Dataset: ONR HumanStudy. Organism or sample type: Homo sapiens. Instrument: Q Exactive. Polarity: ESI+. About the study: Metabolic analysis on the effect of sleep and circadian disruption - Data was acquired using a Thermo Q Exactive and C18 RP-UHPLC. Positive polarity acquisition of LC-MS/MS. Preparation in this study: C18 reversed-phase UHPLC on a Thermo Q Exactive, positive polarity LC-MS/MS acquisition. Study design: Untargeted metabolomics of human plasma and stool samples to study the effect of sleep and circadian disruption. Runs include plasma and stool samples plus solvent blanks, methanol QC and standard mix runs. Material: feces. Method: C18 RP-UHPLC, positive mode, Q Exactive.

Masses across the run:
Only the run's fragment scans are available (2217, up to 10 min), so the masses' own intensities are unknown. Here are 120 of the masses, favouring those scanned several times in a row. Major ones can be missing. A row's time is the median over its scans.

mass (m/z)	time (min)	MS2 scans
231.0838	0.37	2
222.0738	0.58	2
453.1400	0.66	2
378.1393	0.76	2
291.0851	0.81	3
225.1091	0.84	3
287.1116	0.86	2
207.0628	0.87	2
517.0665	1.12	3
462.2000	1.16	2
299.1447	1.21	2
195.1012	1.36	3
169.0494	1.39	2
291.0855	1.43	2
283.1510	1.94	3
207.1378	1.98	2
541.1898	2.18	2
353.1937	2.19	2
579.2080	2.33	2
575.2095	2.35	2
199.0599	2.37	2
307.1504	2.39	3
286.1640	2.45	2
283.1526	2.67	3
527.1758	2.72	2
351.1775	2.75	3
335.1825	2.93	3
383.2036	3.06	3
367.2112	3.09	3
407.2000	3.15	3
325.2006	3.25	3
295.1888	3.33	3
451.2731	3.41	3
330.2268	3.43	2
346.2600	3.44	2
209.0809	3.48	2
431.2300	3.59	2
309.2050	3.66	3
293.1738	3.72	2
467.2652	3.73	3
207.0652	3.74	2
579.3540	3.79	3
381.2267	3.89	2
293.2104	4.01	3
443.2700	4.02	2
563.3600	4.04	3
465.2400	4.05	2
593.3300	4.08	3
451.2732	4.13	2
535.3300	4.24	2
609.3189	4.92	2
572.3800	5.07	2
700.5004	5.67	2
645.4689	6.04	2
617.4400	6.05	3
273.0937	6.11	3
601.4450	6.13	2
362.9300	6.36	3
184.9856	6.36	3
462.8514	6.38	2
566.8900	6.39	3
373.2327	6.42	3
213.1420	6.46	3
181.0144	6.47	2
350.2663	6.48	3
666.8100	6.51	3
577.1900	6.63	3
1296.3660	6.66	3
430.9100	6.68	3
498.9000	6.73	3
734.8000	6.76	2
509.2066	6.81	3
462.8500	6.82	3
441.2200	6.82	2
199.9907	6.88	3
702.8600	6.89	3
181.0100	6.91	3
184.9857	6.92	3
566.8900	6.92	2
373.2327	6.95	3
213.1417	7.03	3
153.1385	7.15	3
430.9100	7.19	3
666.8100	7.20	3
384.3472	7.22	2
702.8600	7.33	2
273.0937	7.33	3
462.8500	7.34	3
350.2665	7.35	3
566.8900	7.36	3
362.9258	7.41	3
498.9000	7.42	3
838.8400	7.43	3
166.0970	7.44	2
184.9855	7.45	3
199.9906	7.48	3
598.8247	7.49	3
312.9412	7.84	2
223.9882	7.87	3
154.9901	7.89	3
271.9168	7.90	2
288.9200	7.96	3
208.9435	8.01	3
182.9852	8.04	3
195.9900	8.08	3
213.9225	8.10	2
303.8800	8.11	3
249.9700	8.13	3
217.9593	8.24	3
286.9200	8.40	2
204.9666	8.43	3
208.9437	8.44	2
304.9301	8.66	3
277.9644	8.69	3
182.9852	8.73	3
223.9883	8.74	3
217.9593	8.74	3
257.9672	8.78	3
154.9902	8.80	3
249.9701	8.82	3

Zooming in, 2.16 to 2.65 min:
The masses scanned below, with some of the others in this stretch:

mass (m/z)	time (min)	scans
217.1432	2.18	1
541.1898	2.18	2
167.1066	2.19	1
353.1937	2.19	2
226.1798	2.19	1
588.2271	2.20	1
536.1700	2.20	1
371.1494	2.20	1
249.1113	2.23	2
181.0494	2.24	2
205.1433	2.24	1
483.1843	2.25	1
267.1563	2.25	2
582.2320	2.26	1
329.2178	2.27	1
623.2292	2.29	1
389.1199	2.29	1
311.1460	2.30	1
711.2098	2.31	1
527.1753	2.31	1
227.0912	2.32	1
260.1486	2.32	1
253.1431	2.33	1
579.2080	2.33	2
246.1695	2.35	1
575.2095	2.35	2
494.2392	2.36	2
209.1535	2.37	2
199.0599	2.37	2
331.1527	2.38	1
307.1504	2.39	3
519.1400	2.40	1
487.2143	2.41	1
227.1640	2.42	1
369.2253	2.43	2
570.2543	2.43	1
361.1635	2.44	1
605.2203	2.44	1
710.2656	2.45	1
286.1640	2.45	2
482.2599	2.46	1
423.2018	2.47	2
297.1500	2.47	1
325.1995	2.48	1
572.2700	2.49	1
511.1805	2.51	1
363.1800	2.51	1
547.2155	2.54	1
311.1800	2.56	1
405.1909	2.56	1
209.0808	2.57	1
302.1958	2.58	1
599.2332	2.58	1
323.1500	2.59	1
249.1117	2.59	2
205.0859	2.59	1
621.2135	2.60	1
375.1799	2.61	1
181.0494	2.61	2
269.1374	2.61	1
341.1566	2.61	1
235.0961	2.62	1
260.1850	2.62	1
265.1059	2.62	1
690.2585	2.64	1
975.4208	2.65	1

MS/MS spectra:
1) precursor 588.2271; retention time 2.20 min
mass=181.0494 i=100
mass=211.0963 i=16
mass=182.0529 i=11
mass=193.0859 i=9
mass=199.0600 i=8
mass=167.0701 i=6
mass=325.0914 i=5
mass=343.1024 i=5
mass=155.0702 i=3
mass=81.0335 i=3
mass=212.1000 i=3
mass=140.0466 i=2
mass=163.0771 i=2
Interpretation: Composition C24H39NNaO14+; not identified further. Another ion of the same compound would help confirm this. Confidence 0.94.
Peak formulas, by exact mass:
m/z 167.0701 C9H11O3+
m/z 181.0494 C9H9O4+
m/z 193.0859 C11H13O3+
m/z 199.0600 C9H11O5+
m/z 211.0963 C11H15O4+

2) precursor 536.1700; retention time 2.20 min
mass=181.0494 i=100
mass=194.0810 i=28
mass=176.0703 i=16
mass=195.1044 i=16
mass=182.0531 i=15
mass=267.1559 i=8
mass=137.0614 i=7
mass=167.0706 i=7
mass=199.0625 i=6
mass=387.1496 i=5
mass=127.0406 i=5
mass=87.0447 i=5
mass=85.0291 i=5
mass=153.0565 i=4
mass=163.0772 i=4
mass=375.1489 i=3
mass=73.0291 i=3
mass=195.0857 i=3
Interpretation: Composition C25H30NO12+; not identified further. Confidence 0.98. Likely class: Tannins.
Peak formulas, by exact mass:
m/z 85.0291 C4H5O2+
m/z 87.0447 C4H7O2+
m/z 167.0706 C9H11O3+
m/z 176.0703 C10H10NO2+
m/z 181.0494 C9H9O4+
m/z 194.0810 C10H12NO3+

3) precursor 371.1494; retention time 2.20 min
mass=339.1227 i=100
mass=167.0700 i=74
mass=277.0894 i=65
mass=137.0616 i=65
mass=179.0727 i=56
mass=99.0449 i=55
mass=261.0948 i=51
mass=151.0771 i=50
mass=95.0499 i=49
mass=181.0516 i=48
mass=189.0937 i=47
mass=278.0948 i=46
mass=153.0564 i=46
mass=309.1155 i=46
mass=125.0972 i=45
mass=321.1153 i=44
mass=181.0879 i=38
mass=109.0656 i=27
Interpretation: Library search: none. Tentative formulas, best first: C18H27O6S+ 0.25. Mass differences fit CH4O to 339.1227. Fragments with one fitting formula: 99.0449 C5H7O2+.

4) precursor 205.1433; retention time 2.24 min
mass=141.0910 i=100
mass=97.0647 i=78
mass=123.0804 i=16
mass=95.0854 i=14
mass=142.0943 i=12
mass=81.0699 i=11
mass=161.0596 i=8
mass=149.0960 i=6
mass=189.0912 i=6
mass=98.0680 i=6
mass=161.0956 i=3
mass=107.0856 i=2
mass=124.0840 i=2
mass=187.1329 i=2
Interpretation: Ion C10H21O4+, likely [M+H]+ of C10H20O4; structure open. Confidence 0.98.
Peak formulas, by exact mass:
m/z 81.0699 C6H9+
m/z 95.0854 C7H11+
m/z 97.0647 C6H9O+
m/z 141.0910 C8H13O2+

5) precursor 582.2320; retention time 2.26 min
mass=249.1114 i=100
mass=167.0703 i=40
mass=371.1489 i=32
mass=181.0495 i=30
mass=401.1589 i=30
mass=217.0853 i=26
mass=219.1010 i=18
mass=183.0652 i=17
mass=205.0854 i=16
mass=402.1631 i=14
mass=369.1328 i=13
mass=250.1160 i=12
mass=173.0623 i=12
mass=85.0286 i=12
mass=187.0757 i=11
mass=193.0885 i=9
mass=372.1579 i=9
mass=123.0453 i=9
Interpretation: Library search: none. No formula scored well. Fragments with one fitting formula: 85.0286 C4H5O2+.

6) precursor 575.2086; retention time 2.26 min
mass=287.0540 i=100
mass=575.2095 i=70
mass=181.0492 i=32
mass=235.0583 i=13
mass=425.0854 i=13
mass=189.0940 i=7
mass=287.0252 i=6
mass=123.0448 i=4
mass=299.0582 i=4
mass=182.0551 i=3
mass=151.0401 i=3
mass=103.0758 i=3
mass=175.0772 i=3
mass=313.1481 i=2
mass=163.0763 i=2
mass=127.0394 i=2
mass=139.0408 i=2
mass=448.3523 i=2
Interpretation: Ion C27H36NaO12+, likely [M+Na]+ of C27H36O12; structure open. Confidence 0.92.
Peak formulas, by exact mass:
m/z 181.0492 C9H9O4+
m/z 287.0252 C7H11O12+
m/z 575.2095 C27H36NaO12+ (precursor)
Possible structures for C27H36O12 [M+Na]+ (probability):
Lyoniside, COc1cc(C2c3c(cc(OC)c(O)c3OC)CC(CO)C2COC2OCC(O)C(O)C2O)cc(OC)c1O (0.09)
COc1cc(C2c3c(cc(OC)c(O)c3OC)CC(CO)C2COC2OC(CO)C(O)C(O)C2O)ccc1O (0.04)
something else (0.87)

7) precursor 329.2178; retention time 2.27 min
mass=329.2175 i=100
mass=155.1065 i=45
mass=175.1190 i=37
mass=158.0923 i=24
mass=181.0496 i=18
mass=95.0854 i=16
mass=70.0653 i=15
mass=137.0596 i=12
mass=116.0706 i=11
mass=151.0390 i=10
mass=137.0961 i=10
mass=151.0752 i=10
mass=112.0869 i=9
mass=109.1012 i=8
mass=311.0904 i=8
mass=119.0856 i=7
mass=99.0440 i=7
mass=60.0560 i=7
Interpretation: Ion C15H29N4O4+, likely [M+H]+ of C15H28N4O4; structure open. Confidence 0.93. Likely class: Carboxylic acids and derivatives.
Peak formulas, by exact mass:
m/z 70.0653 C4H8N+
m/z 95.0854 C7H11+
m/z 99.0440 C5H7O2+
m/z 109.1012 C8H13+
m/z 112.0869 C5H10N3+
m/z 116.0706 C5H10NO2+
m/z 119.0856 C9H11+
m/z 137.0596 C8H9O2+ (loss of C7H20N4O2)
m/z 137.0961 C9H13O+ (loss of C6H16N4O3)
m/z 151.0390 C8H7O3+
m/z 151.0752 C9H11O2+ (loss of C6H18N4O2)
m/z 155.1065 C9H15O2+ (loss of C6H14N4O2)
m/z 158.0923 C6H12N3O2+ (loss of C9H17NO2)
m/z 175.1190 C6H15N4O2+ (loss of C9H14O2)
m/z 329.2175 C15H29N4O4+ (precursor)

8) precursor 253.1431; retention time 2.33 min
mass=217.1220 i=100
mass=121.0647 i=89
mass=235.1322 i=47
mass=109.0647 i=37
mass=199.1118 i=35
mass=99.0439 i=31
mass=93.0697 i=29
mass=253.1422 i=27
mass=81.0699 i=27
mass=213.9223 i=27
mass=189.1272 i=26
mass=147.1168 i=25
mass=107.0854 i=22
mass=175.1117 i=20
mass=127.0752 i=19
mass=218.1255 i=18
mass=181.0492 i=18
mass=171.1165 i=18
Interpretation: Composition C14H21O4+; not identified further. Confidence 1.00.
Peak formulas, by exact mass:
m/z 81.0699 C6H9+ (loss of C8H12O4)
m/z 93.0697 C7H9+ (loss of C7H12O4)
m/z 99.0439 C5H7O2+ (loss of C9H14O2)
m/z 107.0854 C8H11+ (loss of C6H10O4)
m/z 109.0647 C7H9O+ (loss of C7H12O3)
m/z 121.0647 C8H9O+ (loss of C6H12O3)
m/z 127.0752 C7H11O2+ (loss of C7H10O2)
m/z 147.1168 C11H15+ (loss of C3H6O4)
m/z 171.1165 C13H15+
m/z 175.1117 C12H15O+ (loss of C2H6O3)
m/z 181.0492 C9H9O4+ (loss of C5H12)
m/z 189.1272 C13H17O+ (loss of CH2O2 + H2O)
m/z 199.1118 C14H15O+ (loss of 3 H2O)
m/z 217.1220 C14H17O2+ (loss of 2 H2O)
m/z 235.1322 C14H19O3+ (loss of H2O)
m/z 253.1422 C14H21O4+ (precursor)

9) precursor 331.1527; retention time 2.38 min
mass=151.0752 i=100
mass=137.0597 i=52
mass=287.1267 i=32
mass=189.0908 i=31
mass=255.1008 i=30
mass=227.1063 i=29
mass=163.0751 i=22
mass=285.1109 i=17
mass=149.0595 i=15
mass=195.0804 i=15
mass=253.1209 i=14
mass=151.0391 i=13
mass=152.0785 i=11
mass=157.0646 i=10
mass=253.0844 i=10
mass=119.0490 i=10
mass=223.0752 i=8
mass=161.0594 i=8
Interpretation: Composition C19H23O5+; not identified further. Confidence 1.00.
Peak formulas, by exact mass:
m/z 119.0490 C8H7O+
m/z 137.0597 C8H9O2+ (loss of C11H14O3)
m/z 149.0595 C9H9O2+ (loss of C10H14O3)
m/z 151.0391 C8H7O3+ (loss of C11H16O2)
m/z 151.0752 C9H11O2+ (loss of C10H12O3)
m/z 157.0646 C11H9O+ (loss of C8H14O4)
m/z 161.0594 C10H9O2+ (loss of C9H14O3)
m/z 163.0751 C10H11O2+ (loss of C9H12O3)
m/z 189.0908 C12H13O2+ (loss of C7H10O3)
m/z 195.0804 C14H11O+ (loss of C5H12O4)
m/z 227.1063 C15H15O2+ (loss of C4H8O3)
m/z 253.0844 C16H13O3+
m/z 253.1209 C17H17O2+ (loss of C2H6O3)
m/z 255.1008 C16H15O3+ (loss of C3H8O2)
m/z 285.1109 C17H17O4+ (loss of C2H6O)
m/z 287.1267 C17H19O4+ (loss of C2H4O)

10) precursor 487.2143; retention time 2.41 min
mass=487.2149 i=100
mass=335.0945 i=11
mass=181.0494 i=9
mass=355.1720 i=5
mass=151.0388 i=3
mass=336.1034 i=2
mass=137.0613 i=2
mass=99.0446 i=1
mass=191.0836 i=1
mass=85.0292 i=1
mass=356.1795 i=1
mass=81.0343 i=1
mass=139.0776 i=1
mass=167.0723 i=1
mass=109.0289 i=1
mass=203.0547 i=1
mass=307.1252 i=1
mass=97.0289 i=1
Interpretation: Ion C21H36NaO11+, likely [M+Na]+ of C21H36O11; structure open. Confidence 0.96.
Peak formulas, by exact mass:
m/z 81.0343 C5H5O+
m/z 85.0292 C4H5O2+
m/z 97.0289 C5H5O2+
m/z 99.0446 C5H7O2+
m/z 109.0289 C6H5O2+
m/z 151.0388 C8H7O3+
m/z 181.0494 C9H9O4+
m/z 203.0547 C8H11O6+
m/z 355.1720 C16H28NaO7+ (loss of C5H8O4)
m/z 487.2149 C21H36NaO11+ (precursor)

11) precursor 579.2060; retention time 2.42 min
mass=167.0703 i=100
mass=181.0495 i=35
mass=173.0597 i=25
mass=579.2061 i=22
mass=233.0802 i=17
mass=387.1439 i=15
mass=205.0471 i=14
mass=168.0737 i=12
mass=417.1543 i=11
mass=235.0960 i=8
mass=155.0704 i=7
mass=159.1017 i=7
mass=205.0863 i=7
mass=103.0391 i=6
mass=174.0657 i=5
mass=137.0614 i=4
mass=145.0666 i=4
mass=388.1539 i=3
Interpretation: Composition C28H35O13+; not identified further. Confidence 1.00. Likely class: Lignan glycosides.
Peak formulas, by exact mass:
m/z 103.0391 C4H7O3+
m/z 155.0704 C8H11O3+
m/z 159.1017 C8H15O3+
m/z 167.0703 C9H11O3+
m/z 173.0597 C11H9O2+
m/z 181.0495 C9H9O4+
m/z 205.0863 C12H13O3+
m/z 233.0802 C13H13O4+
m/z 235.0960 C13H15O4+
m/z 387.1439 C21H23O7+ (loss of C7H12O6)
m/z 417.1543 C22H25O8+ (loss of C6H10O5)
m/z 579.2061 C28H35O13+ (precursor)
Possible structures for C28H36O14 [M+H-H2O]+ (probability):
COc1cc(C2OCC3(OC4OC(CO)C(O)C(O)C4O)C(c4cc(OC)c(O)c(OC)c4)OCC23)cc(OC)c1O (0.15)
something else (0.85)

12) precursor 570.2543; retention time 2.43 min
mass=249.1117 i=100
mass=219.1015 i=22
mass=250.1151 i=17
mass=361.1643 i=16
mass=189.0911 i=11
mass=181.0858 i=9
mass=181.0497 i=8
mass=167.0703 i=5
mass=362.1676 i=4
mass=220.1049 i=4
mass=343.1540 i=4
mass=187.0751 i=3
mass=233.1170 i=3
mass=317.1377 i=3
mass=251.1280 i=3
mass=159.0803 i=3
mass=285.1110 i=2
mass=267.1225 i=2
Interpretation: Comes out with scan 6, and together they fit one molecule, C27H36O12, as [M+Na]+ there and [M+NH4]+ here. So this ion is probably C27H40NO12+.
Peak formulas, by exact mass:
m/z 159.0803 C11H11O+
m/z 187.0751 C12H11O2+
m/z 189.0911 C12H13O2+
m/z 219.1015 C13H15O3+
m/z 249.1117 C14H17O4+
m/z 251.1280 C14H19O4+
m/z 267.1225 C14H19O5+

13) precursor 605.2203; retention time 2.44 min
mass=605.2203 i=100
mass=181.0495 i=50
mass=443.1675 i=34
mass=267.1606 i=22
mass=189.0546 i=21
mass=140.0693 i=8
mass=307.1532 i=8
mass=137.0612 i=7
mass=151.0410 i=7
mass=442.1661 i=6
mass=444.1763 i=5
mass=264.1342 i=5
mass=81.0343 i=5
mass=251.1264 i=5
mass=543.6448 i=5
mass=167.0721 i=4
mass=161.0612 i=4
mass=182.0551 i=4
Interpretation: Ion C28H38NaO13+, likely [M+Na]+ of C28H38O13; structure open. Confidence 0.95.
Peak formulas, by exact mass:
m/z 81.0343 C5H5O+
m/z 181.0495 C9H9O4+
m/z 189.0546 C11H9O3+
m/z 267.1606 C15H23O4+
m/z 443.1675 C22H28NaO8+ (loss of C6H10O5)
m/z 605.2203 C28H38NaO13+ (precursor)
Possible structures for C28H38O13 [M+Na]+ (probability):
Lyoniresinol 9'-glucoside, COc1cc(C2c3c(cc(OC)c(O)c3OC)CC(CO)C2COC2OC(CO)C(O)C(O)C2O)cc(OC)c1O (0.17)
Tortoside B (Manglieside E), COc1cc(C2OCC(Cc3cc(OC)c(OC4OC(CO)C(O)C(O)C4O)c(OC)c3)C2CO)cc(OC)c1O (0.13)
5,5'-Dimethoxylariciresinol 4-O-glucoside, COc1cc(CC2COC(c3cc(OC)c(OC4OC(CO)C(O)C(O)C4O)c(OC)c3)C2CO)cc(OC)c1O (0.05)
COc1cc(C2CC(CO)C(Cc3cc(OC)c(OC4OC(CO)C(O)C(O)C4O)c(OC)c3)O2)cc(OC)c1O (0.05)
COc1cc(C2OCC(Cc3ccc(OC)c(OC4OC(CO)C(O)C(O)C4O)c3OC)C2CO)cc(OC)c1O (0.04)
something else (0.56)

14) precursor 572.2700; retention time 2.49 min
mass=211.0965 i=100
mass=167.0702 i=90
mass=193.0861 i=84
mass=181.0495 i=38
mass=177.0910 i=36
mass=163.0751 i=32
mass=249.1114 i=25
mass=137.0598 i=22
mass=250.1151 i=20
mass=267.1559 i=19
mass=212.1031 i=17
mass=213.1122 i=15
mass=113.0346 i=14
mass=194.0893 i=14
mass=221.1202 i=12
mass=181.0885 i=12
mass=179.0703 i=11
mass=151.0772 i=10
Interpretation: Ion C27H42NO12+, likely [M+NH4]+ of C27H38O12; structure open. Confidence 0.98.
Peak formulas, by exact mass:
m/z 137.0598 C8H9O2+
m/z 163.0751 C10H11O2+
m/z 167.0702 C9H11O3+
m/z 177.0910 C11H13O2+
m/z 179.0703 C10H11O3+
m/z 181.0495 C9H9O4+
m/z 193.0861 C11H13O3+
m/z 211.0965 C11H15O4+
m/z 213.1122 C11H17O4+
m/z 249.1114 C14H17O4+
Possible structures for C27H38O12 [M+NH4]+ (probability):
Ssioriside, COc1cc(CC(CO)C(COC2OCC(O)C(O)C2O)Cc2cc(OC)c(O)c(OC)c2)cc(OC)c1O (0.11)
something else (0.89)

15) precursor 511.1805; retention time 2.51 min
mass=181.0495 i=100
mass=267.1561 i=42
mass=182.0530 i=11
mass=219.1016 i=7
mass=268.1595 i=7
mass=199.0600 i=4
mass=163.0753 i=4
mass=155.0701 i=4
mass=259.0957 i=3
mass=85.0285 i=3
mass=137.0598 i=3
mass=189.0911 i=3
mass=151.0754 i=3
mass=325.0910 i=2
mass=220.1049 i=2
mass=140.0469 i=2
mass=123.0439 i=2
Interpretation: Composition C24H31O12+; not identified further. Confidence 0.96. Likely class: Tannins.
Peak formulas, by exact mass:
m/z 181.0495 C9H9O4+
m/z 199.0600 C9H11O5+
m/z 219.1016 C13H15O3+

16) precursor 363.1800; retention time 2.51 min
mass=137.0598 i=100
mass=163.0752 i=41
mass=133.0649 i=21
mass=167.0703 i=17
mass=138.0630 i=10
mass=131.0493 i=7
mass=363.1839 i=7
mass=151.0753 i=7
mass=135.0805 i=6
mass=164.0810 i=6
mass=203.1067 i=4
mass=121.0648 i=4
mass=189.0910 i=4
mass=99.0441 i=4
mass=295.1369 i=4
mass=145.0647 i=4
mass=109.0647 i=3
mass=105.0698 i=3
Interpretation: Composition C20H27O6+; not identified further. Confidence 1.00.
Peak formulas, by exact mass:
m/z 121.0648 C8H9O+
m/z 131.0493 C9H7O+
m/z 133.0649 C9H9O+
m/z 137.0598 C8H9O2+
m/z 151.0753 C9H11O2+
m/z 163.0752 C10H11O2+
m/z 167.0703 C9H11O3+ (loss of C11H16O3)
m/z 203.1067 C13H15O2+ (loss of C7H12O4)
m/z 363.1839 C20H27O6+ (precursor)

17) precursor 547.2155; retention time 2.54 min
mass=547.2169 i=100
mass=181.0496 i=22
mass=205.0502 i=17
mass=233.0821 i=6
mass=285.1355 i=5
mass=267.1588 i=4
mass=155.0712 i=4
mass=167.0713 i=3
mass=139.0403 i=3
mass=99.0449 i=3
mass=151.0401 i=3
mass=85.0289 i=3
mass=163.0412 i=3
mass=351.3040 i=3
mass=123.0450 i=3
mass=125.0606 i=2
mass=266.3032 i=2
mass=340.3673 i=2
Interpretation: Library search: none. Tentative formulas, best first: C28H35O11+ 0.45. Fragments with one fitting formula: 125.0606 C7H9O2+, 123.0450 C7H7O2+, 99.0449 C5H7O2+, 85.0289 C4H5O2+.

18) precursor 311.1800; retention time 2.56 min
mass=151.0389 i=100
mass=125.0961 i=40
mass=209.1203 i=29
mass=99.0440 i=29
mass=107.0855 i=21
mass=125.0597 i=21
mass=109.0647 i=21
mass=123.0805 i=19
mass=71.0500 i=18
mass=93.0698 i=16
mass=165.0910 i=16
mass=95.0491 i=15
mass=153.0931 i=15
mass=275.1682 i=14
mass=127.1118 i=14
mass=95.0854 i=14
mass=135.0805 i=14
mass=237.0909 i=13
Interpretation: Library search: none. No formula scored well. Fragments with one fitting formula: 107.0855 C8H11+, 95.0854 C7H11+, 93.0698 C7H9+, 71.0500 C4H7O+.

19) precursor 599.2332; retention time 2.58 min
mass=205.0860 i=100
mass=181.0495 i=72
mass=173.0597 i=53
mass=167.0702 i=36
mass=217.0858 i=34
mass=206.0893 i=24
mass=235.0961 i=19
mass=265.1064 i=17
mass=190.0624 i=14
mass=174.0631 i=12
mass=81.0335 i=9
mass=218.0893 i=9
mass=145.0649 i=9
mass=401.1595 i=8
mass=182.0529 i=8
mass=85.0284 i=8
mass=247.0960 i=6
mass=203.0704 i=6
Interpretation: Ion C28H39O14+, likely [M+H]+ of C28H38O14; structure open. Confidence 0.98. Likely class: Lignan glycosides.
Peak formulas, by exact mass:
m/z 81.0335 C5H5O+
m/z 85.0284 C4H5O2+
m/z 145.0649 C10H9O+
m/z 167.0702 C9H11O3+
m/z 173.0597 C11H9O2+
m/z 181.0495 C9H9O4+
m/z 203.0704 C12H11O3+
m/z 205.0860 C12H13O3+
m/z 217.0858 C13H13O3+
m/z 235.0961 C13H15O4+
m/z 247.0960 C14H15O4+
m/z 265.1064 C14H17O5+
m/z 401.1595 C22H25O7+ (loss of C6H14O7)

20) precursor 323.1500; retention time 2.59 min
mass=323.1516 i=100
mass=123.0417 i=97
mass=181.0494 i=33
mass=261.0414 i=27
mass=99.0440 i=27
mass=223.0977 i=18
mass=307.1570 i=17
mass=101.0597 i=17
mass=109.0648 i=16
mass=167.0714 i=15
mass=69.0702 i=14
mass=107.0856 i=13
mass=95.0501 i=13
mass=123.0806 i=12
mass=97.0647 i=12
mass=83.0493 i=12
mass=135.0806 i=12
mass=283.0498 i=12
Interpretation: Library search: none. Tentative formulas, best first: C18H19N4O2+ 0.64. Top candidate: [M+H]+ of C18H18N4O2. Under C18H19N4O2+: assigned ions: 223.0977 C13H11N4+, 109.0648 C7H9O+, 107.0856 C8H11+, 101.0597 C5H9O2+, 99.0440 C5H7O2+, 97.0647 C6H9O+, 95.0501 C6H7O+, 83.0493 C5H7O+, 69.0702 C5H9+.

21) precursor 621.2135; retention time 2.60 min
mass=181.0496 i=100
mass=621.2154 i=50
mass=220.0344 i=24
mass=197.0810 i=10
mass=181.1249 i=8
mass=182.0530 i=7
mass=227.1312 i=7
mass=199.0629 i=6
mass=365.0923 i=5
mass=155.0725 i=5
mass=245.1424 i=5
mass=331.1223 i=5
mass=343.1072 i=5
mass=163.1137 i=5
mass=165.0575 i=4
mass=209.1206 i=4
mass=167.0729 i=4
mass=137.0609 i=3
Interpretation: Comes out with scan 19, and together they fit one molecule, C28H38O14, as [M+H]+ there and [M+Na]+ here. So this ion is probably C28H38NaO14+.
Peak formulas, by exact mass:
m/z 181.0496 C9H9O4+
m/z 197.0810 C10H13O4+
m/z 331.1223 C11H23O11+
m/z 365.0923 C10H21O14+
m/z 621.2154 C28H38NaO14+ (precursor)

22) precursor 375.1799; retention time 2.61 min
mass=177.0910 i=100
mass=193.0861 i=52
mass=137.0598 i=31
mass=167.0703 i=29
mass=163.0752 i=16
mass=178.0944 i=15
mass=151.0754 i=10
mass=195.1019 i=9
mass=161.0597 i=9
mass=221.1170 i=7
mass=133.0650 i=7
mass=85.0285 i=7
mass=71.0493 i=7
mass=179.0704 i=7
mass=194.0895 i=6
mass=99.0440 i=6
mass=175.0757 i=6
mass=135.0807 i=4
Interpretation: Ion C21H27O6+, likely [M+H]+ of C21H26O6; structure open. Confidence 0.78.
Peak formulas, by exact mass:
m/z 71.0493 C4H7O+
m/z 85.0285 C4H5O2+
m/z 99.0440 C5H7O2+
m/z 133.0650 C9H9O+
m/z 137.0598 C8H9O2+
m/z 151.0754 C9H11O2+
m/z 161.0597 C10H9O2+
m/z 163.0752 C10H11O2+
m/z 167.0703 C9H11O3+
m/z 175.0757 C11H11O2+
m/z 177.0910 C11H13O2+ (loss of C10H14O4)
m/z 179.0704 C10H11O3+ (loss of C11H16O3)
m/z 193.0861 C11H13O3+ (loss of C10H14O3)
m/z 195.1019 C11H15O3+ (loss of C10H12O3)
m/z 221.1170 C13H17O3+ (loss of C8H10O3)
Possible structures for C21H26O6 [M+H]+ (probability):
Hexahydrocurcumin, COc1cc(CCC(=O)CC(O)CCc2ccc(O)c(OC)c2)ccc1O (0.05)
CC=Cc1cc(OC)c(O)c(C(CO)Cc2cc(OC)c(O)c(OC)c2)c1 (0.04)
COc1cc(C2Oc3c(OC)cc(CCCO)cc3C2C)cc(OC)c1O (in silico) (0.04)
something else (0.87)

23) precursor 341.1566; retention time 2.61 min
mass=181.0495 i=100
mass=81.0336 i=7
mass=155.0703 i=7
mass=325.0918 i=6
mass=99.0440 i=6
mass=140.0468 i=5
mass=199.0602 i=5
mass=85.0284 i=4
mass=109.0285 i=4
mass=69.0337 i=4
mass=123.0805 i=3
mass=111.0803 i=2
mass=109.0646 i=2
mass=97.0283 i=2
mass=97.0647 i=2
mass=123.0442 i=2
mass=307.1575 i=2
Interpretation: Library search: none. Tentative formulas, best first: C17H25O7+ 0.19; C15H26NaO7+ 0.08.

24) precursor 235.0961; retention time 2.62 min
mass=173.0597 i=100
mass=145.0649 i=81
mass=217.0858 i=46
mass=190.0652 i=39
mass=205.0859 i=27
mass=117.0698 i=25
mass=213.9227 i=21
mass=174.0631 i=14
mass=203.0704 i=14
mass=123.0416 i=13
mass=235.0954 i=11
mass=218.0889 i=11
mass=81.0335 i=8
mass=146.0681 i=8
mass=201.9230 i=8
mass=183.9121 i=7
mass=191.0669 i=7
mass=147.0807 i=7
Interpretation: Ion C13H15O4+, likely [M+H]+ of C13H14O4; structure open. Confidence 0.75.
Peak formulas, by exact mass:
m/z 81.0335 C5H5O+ (loss of C8H10O3)
m/z 117.0698 C9H9+ (loss of C4H6O4)
m/z 145.0649 C10H9O+ (loss of C3H6O3)
m/z 147.0807 C10H11O+ (loss of C3H4O3)
m/z 173.0597 C11H9O2+ (loss of C2H6O2)
m/z 203.0704 C12H11O3+ (loss of CH4O)
m/z 205.0859 C12H13O3+ (loss of CH2O)
m/z 217.0858 C13H13O3+ (loss of H2O)
m/z 235.0954 C13H15O4+ (precursor)

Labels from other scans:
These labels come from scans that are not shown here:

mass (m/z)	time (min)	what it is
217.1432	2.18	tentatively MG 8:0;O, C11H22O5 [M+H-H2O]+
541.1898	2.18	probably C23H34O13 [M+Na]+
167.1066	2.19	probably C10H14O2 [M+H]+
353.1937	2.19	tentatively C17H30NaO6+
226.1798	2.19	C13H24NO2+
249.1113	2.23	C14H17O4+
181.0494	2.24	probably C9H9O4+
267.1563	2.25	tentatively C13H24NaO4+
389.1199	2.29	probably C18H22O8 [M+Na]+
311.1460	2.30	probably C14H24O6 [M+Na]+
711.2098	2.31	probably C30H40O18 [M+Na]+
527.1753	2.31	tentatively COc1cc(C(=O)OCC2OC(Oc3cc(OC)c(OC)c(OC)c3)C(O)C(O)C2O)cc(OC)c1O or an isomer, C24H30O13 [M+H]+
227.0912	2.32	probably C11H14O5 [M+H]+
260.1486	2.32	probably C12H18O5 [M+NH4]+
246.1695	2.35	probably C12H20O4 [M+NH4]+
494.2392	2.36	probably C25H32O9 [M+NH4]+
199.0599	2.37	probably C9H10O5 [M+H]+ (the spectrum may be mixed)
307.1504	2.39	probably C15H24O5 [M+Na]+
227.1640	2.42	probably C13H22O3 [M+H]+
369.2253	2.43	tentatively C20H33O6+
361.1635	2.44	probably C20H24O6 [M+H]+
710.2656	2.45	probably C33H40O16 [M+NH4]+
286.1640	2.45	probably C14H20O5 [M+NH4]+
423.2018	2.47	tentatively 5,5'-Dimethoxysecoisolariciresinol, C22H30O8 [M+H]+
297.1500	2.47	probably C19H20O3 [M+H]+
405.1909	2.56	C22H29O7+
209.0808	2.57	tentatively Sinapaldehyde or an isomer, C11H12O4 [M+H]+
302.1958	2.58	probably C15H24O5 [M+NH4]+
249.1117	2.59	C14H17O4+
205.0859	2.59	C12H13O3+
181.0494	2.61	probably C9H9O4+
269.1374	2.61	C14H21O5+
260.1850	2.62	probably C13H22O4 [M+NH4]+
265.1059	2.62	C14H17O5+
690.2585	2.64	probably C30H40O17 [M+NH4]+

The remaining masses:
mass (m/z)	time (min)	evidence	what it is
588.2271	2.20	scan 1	probably C24H39NNaO14+
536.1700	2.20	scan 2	C25H30NO12+
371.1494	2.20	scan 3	unknown
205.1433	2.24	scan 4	probably C10H20O4 [M+H]+
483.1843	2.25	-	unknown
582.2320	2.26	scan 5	unknown
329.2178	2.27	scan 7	probably C15H28N4O4 [M+H]+
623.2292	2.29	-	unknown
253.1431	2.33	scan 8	C14H21O4+
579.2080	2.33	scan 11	C28H35O13+
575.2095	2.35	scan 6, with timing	probably [M+Na]+ of the molecule that gives 570.2543 (C27H36O12)
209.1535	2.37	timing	probably [M+H-H2O]+ of the molecule that gives 227.1640 (C13H22O3)
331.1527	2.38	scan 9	C19H23O5+
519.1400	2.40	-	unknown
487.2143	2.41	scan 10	probably C21H36O11 [M+Na]+
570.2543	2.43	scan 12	probably C27H36O12 [M+NH4]+
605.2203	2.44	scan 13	probably C28H38O13 [M+Na]+
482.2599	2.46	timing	probably [M+NH4]+ of the molecule that gives 487.2143 (C21H36O11)
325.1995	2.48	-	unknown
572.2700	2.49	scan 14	probably C27H38O12 [M+NH4]+
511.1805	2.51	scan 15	C24H31O12+
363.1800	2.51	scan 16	C20H27O6+
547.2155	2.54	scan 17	unknown
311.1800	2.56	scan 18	unknown
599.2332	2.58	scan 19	probably C28H38O14 [M+H]+
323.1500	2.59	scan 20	unknown
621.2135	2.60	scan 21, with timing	probably [M+Na]+ of the molecule that gives 599.2332 (C28H38O14)
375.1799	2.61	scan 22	probably C21H26O6 [M+H]+
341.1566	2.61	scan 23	unknown
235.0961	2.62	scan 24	probably C13H14O4 [M+H]+
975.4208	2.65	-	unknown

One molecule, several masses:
- At 2.41 min, 2 masses probably come from one molecule, C21H36O11: 487.2143 [M+Na]+ and 482.2599 [M+NH4]+.
- At 2.42 min, 2 masses probably come from one molecule, C13H22O3: 227.1640 [M+H]+ and 209.1535 [M+H-H2O]+.
- At 2.43 min, 2 masses probably come from one molecule, C27H36O12: 570.2543 [M+NH4]+ and 575.2095 [M+Na]+.
- At 2.58 min, 2 masses probably come from one molecule, C28H38O14: 599.2332 [M+H]+ and 621.2135 [M+Na]+.